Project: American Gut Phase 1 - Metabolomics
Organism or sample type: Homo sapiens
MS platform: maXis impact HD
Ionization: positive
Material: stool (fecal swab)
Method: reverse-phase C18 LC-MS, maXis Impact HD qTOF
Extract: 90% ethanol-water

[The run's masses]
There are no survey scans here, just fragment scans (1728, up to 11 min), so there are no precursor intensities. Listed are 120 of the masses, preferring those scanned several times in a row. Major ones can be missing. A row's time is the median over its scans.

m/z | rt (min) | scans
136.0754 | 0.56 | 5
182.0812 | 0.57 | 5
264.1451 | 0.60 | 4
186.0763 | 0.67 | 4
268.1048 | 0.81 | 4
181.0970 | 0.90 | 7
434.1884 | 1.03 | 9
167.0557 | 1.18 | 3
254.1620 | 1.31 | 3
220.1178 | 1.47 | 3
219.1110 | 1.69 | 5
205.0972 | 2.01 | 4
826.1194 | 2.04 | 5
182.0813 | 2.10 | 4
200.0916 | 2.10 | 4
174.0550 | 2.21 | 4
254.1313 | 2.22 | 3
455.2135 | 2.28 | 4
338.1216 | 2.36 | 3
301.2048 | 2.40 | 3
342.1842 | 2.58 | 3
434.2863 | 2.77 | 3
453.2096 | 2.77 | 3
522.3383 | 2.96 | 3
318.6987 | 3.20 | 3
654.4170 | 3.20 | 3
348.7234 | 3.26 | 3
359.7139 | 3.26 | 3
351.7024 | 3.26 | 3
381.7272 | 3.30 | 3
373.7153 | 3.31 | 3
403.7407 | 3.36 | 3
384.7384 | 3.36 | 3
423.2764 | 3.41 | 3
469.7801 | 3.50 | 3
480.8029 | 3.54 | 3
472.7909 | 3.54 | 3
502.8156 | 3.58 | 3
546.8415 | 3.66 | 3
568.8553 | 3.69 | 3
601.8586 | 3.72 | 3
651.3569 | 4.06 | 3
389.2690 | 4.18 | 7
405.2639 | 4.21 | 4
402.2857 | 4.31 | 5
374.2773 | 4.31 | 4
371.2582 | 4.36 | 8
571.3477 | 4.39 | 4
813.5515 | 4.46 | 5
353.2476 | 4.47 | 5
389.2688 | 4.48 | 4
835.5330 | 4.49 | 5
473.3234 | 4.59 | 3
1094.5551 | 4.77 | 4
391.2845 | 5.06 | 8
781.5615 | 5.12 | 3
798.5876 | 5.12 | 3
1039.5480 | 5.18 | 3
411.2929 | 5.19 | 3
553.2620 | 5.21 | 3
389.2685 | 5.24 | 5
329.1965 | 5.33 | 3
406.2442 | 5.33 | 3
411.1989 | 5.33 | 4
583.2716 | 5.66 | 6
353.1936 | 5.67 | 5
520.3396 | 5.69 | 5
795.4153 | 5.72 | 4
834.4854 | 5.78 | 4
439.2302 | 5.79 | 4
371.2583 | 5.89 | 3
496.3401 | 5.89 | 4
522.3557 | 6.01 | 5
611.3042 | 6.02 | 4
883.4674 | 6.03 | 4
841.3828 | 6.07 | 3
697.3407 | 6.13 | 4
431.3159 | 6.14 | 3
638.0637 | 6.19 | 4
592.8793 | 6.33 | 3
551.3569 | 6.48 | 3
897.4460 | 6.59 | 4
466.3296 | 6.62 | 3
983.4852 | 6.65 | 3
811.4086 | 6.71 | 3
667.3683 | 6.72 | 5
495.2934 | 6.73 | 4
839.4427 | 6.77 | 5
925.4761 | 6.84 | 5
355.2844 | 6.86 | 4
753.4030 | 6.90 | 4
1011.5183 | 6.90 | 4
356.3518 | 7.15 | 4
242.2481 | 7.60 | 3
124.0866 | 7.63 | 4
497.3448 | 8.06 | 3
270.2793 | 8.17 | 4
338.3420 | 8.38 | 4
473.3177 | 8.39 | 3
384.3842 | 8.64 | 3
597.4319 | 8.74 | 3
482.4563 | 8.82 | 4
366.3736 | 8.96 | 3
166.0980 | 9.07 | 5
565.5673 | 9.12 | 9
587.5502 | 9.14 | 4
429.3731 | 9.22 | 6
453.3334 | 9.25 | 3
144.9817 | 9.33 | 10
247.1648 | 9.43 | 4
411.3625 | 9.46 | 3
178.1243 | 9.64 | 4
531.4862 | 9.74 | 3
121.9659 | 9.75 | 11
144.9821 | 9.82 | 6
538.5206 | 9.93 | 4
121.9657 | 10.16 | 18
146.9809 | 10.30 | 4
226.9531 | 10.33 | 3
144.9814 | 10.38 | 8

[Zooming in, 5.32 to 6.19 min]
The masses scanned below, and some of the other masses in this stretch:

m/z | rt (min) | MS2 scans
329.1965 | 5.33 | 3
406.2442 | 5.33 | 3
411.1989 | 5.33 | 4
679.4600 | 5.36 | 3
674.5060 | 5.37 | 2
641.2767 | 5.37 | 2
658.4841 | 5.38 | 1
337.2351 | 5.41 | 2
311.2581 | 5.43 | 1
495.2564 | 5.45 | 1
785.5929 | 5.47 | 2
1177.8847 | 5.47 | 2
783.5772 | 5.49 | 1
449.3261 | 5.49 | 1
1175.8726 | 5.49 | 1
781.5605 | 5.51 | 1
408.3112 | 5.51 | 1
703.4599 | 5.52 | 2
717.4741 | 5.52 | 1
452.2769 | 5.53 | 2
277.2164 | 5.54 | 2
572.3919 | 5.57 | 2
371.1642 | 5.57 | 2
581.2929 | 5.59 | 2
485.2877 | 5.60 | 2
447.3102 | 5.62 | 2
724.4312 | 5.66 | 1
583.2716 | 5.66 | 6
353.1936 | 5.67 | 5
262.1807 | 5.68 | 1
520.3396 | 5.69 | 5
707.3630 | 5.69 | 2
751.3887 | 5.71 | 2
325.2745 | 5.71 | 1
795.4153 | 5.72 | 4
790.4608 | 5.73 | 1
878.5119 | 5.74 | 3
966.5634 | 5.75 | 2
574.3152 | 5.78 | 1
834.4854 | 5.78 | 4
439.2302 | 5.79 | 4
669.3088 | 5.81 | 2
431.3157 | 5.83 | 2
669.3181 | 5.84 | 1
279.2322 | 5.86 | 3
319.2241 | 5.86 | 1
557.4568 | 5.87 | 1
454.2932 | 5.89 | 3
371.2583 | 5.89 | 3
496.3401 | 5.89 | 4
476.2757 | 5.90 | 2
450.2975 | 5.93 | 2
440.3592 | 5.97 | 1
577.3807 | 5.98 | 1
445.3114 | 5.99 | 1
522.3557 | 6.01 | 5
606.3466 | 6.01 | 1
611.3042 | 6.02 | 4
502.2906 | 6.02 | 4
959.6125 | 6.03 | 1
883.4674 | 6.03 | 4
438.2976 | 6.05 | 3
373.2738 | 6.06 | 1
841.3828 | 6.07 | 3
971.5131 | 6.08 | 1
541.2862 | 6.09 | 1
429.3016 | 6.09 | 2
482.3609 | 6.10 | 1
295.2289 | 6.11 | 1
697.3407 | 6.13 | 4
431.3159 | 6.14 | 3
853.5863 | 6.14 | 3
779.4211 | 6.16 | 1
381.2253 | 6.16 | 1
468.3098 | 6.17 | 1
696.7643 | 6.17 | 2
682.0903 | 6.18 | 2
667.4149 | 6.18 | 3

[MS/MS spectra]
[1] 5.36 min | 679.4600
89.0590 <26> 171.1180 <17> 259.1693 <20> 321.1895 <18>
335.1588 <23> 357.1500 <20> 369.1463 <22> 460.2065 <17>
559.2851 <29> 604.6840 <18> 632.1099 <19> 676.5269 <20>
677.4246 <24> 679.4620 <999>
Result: Best ion formula, uncertain: C33H68NaO12+. This ion alone may not settle the call.

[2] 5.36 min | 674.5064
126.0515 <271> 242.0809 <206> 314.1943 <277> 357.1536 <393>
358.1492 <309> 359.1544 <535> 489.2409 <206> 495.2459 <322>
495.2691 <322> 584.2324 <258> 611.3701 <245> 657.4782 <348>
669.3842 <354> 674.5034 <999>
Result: Best ion formula, uncertain: C33H72NO12+. This scan alone may not settle the call.

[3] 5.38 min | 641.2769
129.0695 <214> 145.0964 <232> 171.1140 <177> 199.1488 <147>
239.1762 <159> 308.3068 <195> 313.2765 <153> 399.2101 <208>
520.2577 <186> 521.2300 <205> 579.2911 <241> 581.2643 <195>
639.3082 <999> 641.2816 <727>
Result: By mass alone: 145.0964 C6H13N2O2+, 129.0695 C10H9+.

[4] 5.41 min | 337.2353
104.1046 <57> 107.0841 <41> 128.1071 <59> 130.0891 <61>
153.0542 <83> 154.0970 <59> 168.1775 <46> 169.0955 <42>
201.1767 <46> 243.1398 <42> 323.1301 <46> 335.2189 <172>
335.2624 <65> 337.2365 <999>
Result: By mass alone: 154.0970 C7H12N3O+, 153.0542 C8H9O3+, 128.1071 C7H14NO+.

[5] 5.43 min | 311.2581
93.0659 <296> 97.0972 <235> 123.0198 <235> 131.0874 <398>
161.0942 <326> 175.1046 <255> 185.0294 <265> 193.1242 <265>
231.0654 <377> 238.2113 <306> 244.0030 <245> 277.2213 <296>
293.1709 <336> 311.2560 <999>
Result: Best ion formula, uncertain: C19H35O3+. May be an in-source fragment. Much of the strong signal is not assigned to this ion.

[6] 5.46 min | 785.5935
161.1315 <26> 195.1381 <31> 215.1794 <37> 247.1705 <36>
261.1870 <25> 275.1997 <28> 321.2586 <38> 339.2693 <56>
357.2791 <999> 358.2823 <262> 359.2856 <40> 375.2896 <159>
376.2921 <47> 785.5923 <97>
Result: The ion is C48H81O8+. Estimated probability 1.00. Likely class: Steroids and steroid derivatives.
Fragment ions:
  785.5923: C48H81O8+ (precursor)
  375.2896: C24H39O3+
  357.2791: C24H37O2+

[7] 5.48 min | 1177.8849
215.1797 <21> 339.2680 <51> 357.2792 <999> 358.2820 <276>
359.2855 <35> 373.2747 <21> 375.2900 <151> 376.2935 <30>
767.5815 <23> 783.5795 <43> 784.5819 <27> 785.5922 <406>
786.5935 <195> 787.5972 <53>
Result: Best ion formula, uncertain: C71H122N2O9P+. This scan alone may not settle the call. Estimated probability 0.74.
Fragment ions:
  357.2792: C24H37O2+
  339.2680: C24H35O+

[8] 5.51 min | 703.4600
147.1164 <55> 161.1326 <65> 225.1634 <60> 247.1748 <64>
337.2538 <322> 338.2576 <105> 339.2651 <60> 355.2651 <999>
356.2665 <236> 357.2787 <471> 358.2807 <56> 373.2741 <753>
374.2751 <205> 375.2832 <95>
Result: By mass alone: 161.1326 C12H17+, 147.1164 C11H15+.

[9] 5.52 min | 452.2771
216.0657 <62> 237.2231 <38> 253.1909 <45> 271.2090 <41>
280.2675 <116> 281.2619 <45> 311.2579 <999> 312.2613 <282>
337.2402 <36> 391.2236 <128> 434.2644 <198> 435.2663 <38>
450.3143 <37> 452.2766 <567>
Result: Lipid: LPE 16:1 (C21H42NO7P, [M+H]+).
Fragment ions:
  452.2766: C21H43NO7P+ (precursor)
  434.2644: C21H41NO6P+ (loss of H2O)
  391.2236: C19H36O6P+ (loss of C2H7NO)
  311.2579: C19H35O3+ (loss of C2H8NO4P)

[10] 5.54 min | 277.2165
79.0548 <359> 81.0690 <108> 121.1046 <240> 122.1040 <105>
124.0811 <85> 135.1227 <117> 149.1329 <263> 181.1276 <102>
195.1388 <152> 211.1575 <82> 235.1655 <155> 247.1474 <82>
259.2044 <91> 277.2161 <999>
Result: The ion is C18H29O2+.

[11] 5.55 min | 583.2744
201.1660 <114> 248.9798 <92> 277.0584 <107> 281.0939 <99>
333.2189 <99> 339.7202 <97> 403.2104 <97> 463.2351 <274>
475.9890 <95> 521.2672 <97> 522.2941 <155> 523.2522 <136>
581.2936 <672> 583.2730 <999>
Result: Best ion formula, uncertain: C27H44NaO12+. This scan alone may not settle the call.

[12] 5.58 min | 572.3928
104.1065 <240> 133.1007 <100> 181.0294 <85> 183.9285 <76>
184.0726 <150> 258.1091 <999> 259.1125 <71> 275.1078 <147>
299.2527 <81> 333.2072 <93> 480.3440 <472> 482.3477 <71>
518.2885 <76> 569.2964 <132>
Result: By mass alone: 133.1007 C10H13+, 104.1065 C5H14NO+. Commonly read as 104.1065 (choline), though other structures fit.

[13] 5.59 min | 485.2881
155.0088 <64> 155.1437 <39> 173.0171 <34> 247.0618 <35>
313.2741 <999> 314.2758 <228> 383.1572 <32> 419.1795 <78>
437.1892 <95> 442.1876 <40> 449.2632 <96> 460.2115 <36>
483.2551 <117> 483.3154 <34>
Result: Tentatively the lipid LPG 16:0 (C22H45O9P, [M+H]+). This scan alone may not settle the call. Estimated probability 0.69.
Fragment ions:
  313.2741: C19H37O3+ (loss of C3H9O6P)

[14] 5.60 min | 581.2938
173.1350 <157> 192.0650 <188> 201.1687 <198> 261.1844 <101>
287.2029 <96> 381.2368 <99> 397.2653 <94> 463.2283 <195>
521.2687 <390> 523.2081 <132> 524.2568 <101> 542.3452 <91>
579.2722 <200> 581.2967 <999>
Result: No annotation.

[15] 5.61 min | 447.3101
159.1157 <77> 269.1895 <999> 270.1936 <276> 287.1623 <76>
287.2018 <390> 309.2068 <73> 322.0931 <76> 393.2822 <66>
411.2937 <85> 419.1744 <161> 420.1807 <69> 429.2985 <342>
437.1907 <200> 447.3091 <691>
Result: The ion is C27H43O5+. Estimated probability 0.96.
Fragment ions:
  447.3091: C27H43O5+ (precursor)
  429.2985: C27H41O4+ (loss of H2O)
  287.1623: C18H23O3+ (loss of C9H20O2)
  269.1895: C19H25O+ (loss of C8H18O4)
  159.1157: C12H15+

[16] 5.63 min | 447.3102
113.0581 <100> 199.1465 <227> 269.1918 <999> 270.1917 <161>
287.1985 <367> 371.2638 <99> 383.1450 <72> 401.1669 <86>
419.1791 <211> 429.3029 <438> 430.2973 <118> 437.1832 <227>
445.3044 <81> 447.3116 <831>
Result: The ion is C27H43O5+.

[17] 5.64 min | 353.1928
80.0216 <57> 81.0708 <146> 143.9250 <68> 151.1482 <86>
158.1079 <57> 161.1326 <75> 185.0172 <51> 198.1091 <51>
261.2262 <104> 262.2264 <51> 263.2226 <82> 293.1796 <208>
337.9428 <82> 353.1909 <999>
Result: Best ion formula, uncertain: C17H30NaO6+. This scan alone may not settle the call.

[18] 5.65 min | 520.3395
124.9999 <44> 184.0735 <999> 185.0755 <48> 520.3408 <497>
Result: Likely the lipid LPC 18:2 (C26H50NO7P, [M+H]+). Estimated probability 0.84.
Fragment ions:
  520.3408: C26H51NO7P+ (precursor)
  184.0735: C5H15NO4P+
  124.9999: C2H6O4P+

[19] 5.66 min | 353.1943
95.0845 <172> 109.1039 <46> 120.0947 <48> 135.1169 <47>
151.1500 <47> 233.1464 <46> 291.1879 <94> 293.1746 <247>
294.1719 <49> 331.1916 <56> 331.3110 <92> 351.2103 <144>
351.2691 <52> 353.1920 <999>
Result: Best ion formula, uncertain: C17H30NaO6+. This scan alone may not settle the call.

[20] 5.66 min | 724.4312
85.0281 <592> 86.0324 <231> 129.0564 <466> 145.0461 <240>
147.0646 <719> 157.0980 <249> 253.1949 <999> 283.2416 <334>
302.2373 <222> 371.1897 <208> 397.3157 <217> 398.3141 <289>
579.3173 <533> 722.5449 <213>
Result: By mass alone: 85.0281 C4H5O2+.

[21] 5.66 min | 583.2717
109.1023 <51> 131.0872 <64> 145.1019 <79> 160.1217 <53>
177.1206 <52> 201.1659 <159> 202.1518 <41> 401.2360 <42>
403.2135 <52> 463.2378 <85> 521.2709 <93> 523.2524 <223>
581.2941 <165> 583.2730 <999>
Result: Best ion formula, uncertain: C27H44NaO12+. This scan alone may not settle the call.

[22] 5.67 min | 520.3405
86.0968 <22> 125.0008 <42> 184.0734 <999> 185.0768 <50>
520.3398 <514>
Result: Likely formula C26H50NO7P ([M+H]+, ion C26H51NO7P+). Estimated probability 0.96. Likely class: Glycerophospholipids.
Fragment ions:
  520.3398: C26H51NO7P+ (precursor)
  184.0734: C5H15NO4P+

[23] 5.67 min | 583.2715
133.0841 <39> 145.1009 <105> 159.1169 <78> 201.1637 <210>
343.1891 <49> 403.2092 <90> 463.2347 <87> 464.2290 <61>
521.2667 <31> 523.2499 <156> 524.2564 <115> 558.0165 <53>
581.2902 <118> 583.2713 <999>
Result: Likely formula C27H44O12 ([M+Na]+, ion C27H44NaO12+). Estimated probability 0.70.
Fragment ions:
  583.2713: C27H44NaO12+ (precursor)
  524.2564: C25H41NaO10+•
  523.2499: C25H40NaO10+ (loss of C2H4O2)
  403.2092: C21H32NaO6+ (loss of C6H12O6)
  201.1637: C15H21+
  159.1169: C12H15+
  145.1009: C11H13+

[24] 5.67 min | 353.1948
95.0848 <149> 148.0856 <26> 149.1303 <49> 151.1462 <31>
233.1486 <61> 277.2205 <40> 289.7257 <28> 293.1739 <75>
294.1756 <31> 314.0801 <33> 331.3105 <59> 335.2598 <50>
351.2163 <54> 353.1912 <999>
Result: Best ion formula, uncertain: C17H30NaO6+. This scan alone may not settle the call.

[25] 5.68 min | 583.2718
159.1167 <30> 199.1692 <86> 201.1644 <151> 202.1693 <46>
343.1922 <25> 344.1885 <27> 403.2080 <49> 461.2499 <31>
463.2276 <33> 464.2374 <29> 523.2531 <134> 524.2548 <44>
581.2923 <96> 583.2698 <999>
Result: Best ion formula, uncertain: C27H44NaO12+. Estimated probability 0.58.
Fragment ions:
  583.2698: C27H44NaO12+ (precursor)
  523.2531: C27H39O10+
  463.2276: C23H36NaO8+ (loss of C4H8O4)
  461.2499: C24H38NaO7+ (loss of C3H6O5)
  403.2080: C21H32NaO6+ (loss of C6H12O6)
  199.1692: C12H23O2+
  159.1167: C12H15+

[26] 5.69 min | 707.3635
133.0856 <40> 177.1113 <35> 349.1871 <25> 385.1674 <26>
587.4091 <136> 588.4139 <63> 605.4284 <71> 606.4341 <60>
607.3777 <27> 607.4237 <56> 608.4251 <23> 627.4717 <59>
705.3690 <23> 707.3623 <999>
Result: By mass alone: 133.0856 C6H13O3+. Commonly read as 133.0856 (polyethylene glycol unit), though other structures fit.

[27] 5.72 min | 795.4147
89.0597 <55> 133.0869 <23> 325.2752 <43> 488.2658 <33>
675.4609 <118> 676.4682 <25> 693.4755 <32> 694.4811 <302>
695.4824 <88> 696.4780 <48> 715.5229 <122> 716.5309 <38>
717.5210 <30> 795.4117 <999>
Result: By mass alone: 89.0597 C4H9O2+. Commonly read as 89.0597 (polyethylene glycol unit), though other structures fit.

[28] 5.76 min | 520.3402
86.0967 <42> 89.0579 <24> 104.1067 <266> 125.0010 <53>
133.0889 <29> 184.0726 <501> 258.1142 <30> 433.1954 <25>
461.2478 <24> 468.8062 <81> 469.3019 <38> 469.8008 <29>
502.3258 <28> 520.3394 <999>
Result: Fragments are those of a lysophosphatidylcholine. Mass fits LPC 18:2, C26H50NO7P, as [M+H]+.
Fragment ions:
  520.3394: C26H51NO7P+ (precursor)
  502.3258: C26H49NO6P+ (loss of H2O)
  184.0726: C5H15NO4P+
  104.1067: C5H14NO+
  86.0967: C5H12N+

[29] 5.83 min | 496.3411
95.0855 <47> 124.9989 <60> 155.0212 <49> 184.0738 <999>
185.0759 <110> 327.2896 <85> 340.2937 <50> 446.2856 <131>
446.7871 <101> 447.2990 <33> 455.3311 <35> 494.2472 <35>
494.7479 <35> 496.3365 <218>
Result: The ion is C24H51NO7P+. Estimated probability 0.92. Likely class: Glycerophospholipids.
Fragment ions:
  496.3365: C24H51NO7P+ (precursor)
  327.2896: C20H39O3+ (loss of C4H12NO4P)
  184.0738: C5H15NO4P+
  124.9989: C2H6O4P+
  95.0855: C7H11+

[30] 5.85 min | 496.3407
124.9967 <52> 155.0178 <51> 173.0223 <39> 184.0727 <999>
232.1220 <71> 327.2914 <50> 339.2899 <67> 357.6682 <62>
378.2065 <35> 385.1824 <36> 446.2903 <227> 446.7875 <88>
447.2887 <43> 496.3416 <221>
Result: The ion is C24H51NO7P+. Estimated probability 0.98. Likely class: Glycerophospholipids.
Fragment ions:
  496.3416: C24H51NO7P+ (precursor)
  339.2899: C21H39O3+
  184.0727: C5H15NO4P+

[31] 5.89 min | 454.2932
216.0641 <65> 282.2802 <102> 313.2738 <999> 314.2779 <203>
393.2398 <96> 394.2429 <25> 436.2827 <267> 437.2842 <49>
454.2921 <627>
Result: LPE 16:0, C21H44NO7P, [M+H]+; lysophosphatidylethanolamine by its class-specific fragments.
Fragment ions:
  454.2921: C21H45NO7P+ (precursor)
  436.2827: C21H43NO6P+ (loss of H2O)
  393.2398: C19H38O6P+ (loss of C2H7NO)
  313.2738: C19H37O3+ (loss of C2H8NO4P)

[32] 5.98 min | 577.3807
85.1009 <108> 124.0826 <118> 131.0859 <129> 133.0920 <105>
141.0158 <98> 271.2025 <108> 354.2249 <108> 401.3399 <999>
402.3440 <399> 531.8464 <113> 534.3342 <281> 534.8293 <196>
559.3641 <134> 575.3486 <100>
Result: By mass alone: 131.0859 C10H11+, 85.1009 C6H13+.

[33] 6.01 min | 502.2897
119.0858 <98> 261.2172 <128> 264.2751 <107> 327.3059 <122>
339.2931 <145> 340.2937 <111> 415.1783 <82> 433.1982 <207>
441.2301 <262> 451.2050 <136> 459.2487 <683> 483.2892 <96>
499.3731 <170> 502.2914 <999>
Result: Likely the lipid LPE 18:1 (C23H46NO7P, [M+Na]+).

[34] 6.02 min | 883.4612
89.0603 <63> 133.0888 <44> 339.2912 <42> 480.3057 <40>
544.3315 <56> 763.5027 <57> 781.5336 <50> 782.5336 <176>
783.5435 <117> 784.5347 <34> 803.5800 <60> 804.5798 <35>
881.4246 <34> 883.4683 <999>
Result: No annotation.

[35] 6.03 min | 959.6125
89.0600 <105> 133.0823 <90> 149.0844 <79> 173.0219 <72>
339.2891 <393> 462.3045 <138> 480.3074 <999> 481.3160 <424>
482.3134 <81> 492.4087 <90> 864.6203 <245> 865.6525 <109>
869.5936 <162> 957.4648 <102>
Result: Elutes with scan 33, and the two masses fit one molecule, C23H46NO7P, as [M+Na]+ there and [2M+H]+ here. So this ion is probably C46H93N2O14P2+.
Fragment ions:
  480.3074: C23H47NO7P+
  339.2891: C21H39O3+
  89.0600: C4H9O2+

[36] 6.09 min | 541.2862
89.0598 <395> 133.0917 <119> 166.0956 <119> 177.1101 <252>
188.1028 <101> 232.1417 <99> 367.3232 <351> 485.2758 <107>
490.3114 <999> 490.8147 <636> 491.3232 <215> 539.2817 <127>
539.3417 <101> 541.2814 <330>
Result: By mass alone: 89.0598 C4H9O2+. Commonly read as 89.0598 (polyethylene glycol unit), though other structures fit.

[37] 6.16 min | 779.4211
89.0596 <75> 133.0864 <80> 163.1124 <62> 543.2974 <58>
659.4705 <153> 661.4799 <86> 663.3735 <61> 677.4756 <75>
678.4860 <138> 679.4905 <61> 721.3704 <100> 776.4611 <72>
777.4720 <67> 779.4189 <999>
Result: By mass alone: 89.0596 C4H9O2+. Commonly read as 89.0596 (polyethylene glycol unit), though other structures fit.

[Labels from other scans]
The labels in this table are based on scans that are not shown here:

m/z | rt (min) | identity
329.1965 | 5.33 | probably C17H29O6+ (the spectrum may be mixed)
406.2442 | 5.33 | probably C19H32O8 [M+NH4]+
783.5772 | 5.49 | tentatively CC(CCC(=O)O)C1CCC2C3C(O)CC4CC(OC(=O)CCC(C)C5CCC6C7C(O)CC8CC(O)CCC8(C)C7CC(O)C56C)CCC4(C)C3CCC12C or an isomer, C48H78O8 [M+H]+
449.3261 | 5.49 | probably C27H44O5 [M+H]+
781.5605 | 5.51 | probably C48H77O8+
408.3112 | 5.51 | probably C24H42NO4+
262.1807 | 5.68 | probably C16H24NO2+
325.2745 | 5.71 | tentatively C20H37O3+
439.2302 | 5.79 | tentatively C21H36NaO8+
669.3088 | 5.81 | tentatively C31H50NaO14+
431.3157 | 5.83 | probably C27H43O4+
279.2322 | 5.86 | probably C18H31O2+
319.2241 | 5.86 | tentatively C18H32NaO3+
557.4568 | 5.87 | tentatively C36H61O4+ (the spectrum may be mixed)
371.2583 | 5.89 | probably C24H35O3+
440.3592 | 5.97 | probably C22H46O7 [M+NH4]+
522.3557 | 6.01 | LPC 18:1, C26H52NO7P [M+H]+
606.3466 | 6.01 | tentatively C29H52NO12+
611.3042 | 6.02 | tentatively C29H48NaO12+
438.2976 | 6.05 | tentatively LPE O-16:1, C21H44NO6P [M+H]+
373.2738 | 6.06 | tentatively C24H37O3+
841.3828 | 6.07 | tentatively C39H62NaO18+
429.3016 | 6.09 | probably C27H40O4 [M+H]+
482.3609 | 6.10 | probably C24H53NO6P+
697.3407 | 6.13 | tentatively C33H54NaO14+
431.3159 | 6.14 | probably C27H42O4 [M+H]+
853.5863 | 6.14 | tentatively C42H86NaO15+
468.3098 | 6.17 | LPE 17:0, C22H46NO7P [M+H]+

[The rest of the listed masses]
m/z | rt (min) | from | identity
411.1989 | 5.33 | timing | probably [M+Na]+ of the molecule that gives 406.2442 (C19H32O8)
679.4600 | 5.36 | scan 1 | tentatively C33H68NaO12+
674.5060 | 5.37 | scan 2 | tentatively C33H72NO12+
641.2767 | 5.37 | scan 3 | unknown
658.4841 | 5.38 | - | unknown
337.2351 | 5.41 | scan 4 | unknown
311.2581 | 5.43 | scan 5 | tentatively C19H35O3+ (the spectrum may be mixed)
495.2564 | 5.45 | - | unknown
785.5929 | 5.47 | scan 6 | C48H81O8+
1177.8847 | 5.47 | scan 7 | tentatively C71H122N2O9P+
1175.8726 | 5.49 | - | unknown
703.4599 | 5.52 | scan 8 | unknown
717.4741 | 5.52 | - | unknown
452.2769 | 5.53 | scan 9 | LPE 16:1, C21H42NO7P [M+H]+
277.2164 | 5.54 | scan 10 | probably C18H29O2+
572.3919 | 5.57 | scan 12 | unknown
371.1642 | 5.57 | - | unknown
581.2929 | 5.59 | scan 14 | unknown
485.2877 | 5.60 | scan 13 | tentatively LPG 16:0, C22H45O9P [M+H]+
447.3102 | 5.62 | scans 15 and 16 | C27H43O5+
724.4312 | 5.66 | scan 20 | unknown
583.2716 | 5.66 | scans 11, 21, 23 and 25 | probably C27H44O12 [M+Na]+
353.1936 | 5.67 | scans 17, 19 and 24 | tentatively C17H30NaO6+
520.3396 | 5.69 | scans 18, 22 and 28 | likely LPC 18:2, C26H50NO7P [M+H]+
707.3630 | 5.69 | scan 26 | unknown
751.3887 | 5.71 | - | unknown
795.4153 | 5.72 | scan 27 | unknown
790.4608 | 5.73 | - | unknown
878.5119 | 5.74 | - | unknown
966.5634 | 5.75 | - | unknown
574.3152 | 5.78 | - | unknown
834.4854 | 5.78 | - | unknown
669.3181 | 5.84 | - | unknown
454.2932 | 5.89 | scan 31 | LPE 16:0, C21H44NO7P [M+H]+
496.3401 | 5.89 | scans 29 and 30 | C24H51NO7P+
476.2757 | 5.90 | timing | probably [M+Na]+ of the molecule that gives 454.2932 (LPE 16:0)
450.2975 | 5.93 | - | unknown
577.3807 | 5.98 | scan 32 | unknown
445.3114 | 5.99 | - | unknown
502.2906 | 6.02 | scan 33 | likely LPE 18:1, C23H46NO7P [M+Na]+
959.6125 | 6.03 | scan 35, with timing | probably [2M+H]+ of the molecule that gives 502.2906 (likely LPE 18:1)
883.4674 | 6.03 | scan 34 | unknown
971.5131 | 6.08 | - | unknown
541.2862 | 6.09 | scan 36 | unknown
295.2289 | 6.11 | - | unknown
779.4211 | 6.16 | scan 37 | unknown
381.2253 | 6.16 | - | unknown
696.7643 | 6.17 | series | probably a PEG-type polymer or detergent, one of a series 44.026 Da apart in neutral mass
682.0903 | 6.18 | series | probably a PEG-type polymer or detergent, one of a series 44.026 Da apart in neutral mass
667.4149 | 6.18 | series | probably a PEG-type polymer or detergent, one of a series 44.026 Da apart in neutral mass

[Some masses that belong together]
- At 5.33 min, 2 masses probably come from one molecule, C19H32O8: 406.2442 [M+NH4]+ and 411.1989 [M+Na]+.
- At 5.89 min, 2 masses probably come from one molecule, LPE 16:0 (C21H44NO7P): 454.2932 [M+H]+ and 476.2757 [M+Na]+.
- At 6.02 min, 2 masses probably come from one molecule, likely LPE 18:1 (C23H46NO7P): 502.2906 [M+Na]+ and 959.6125 [2M+H]+.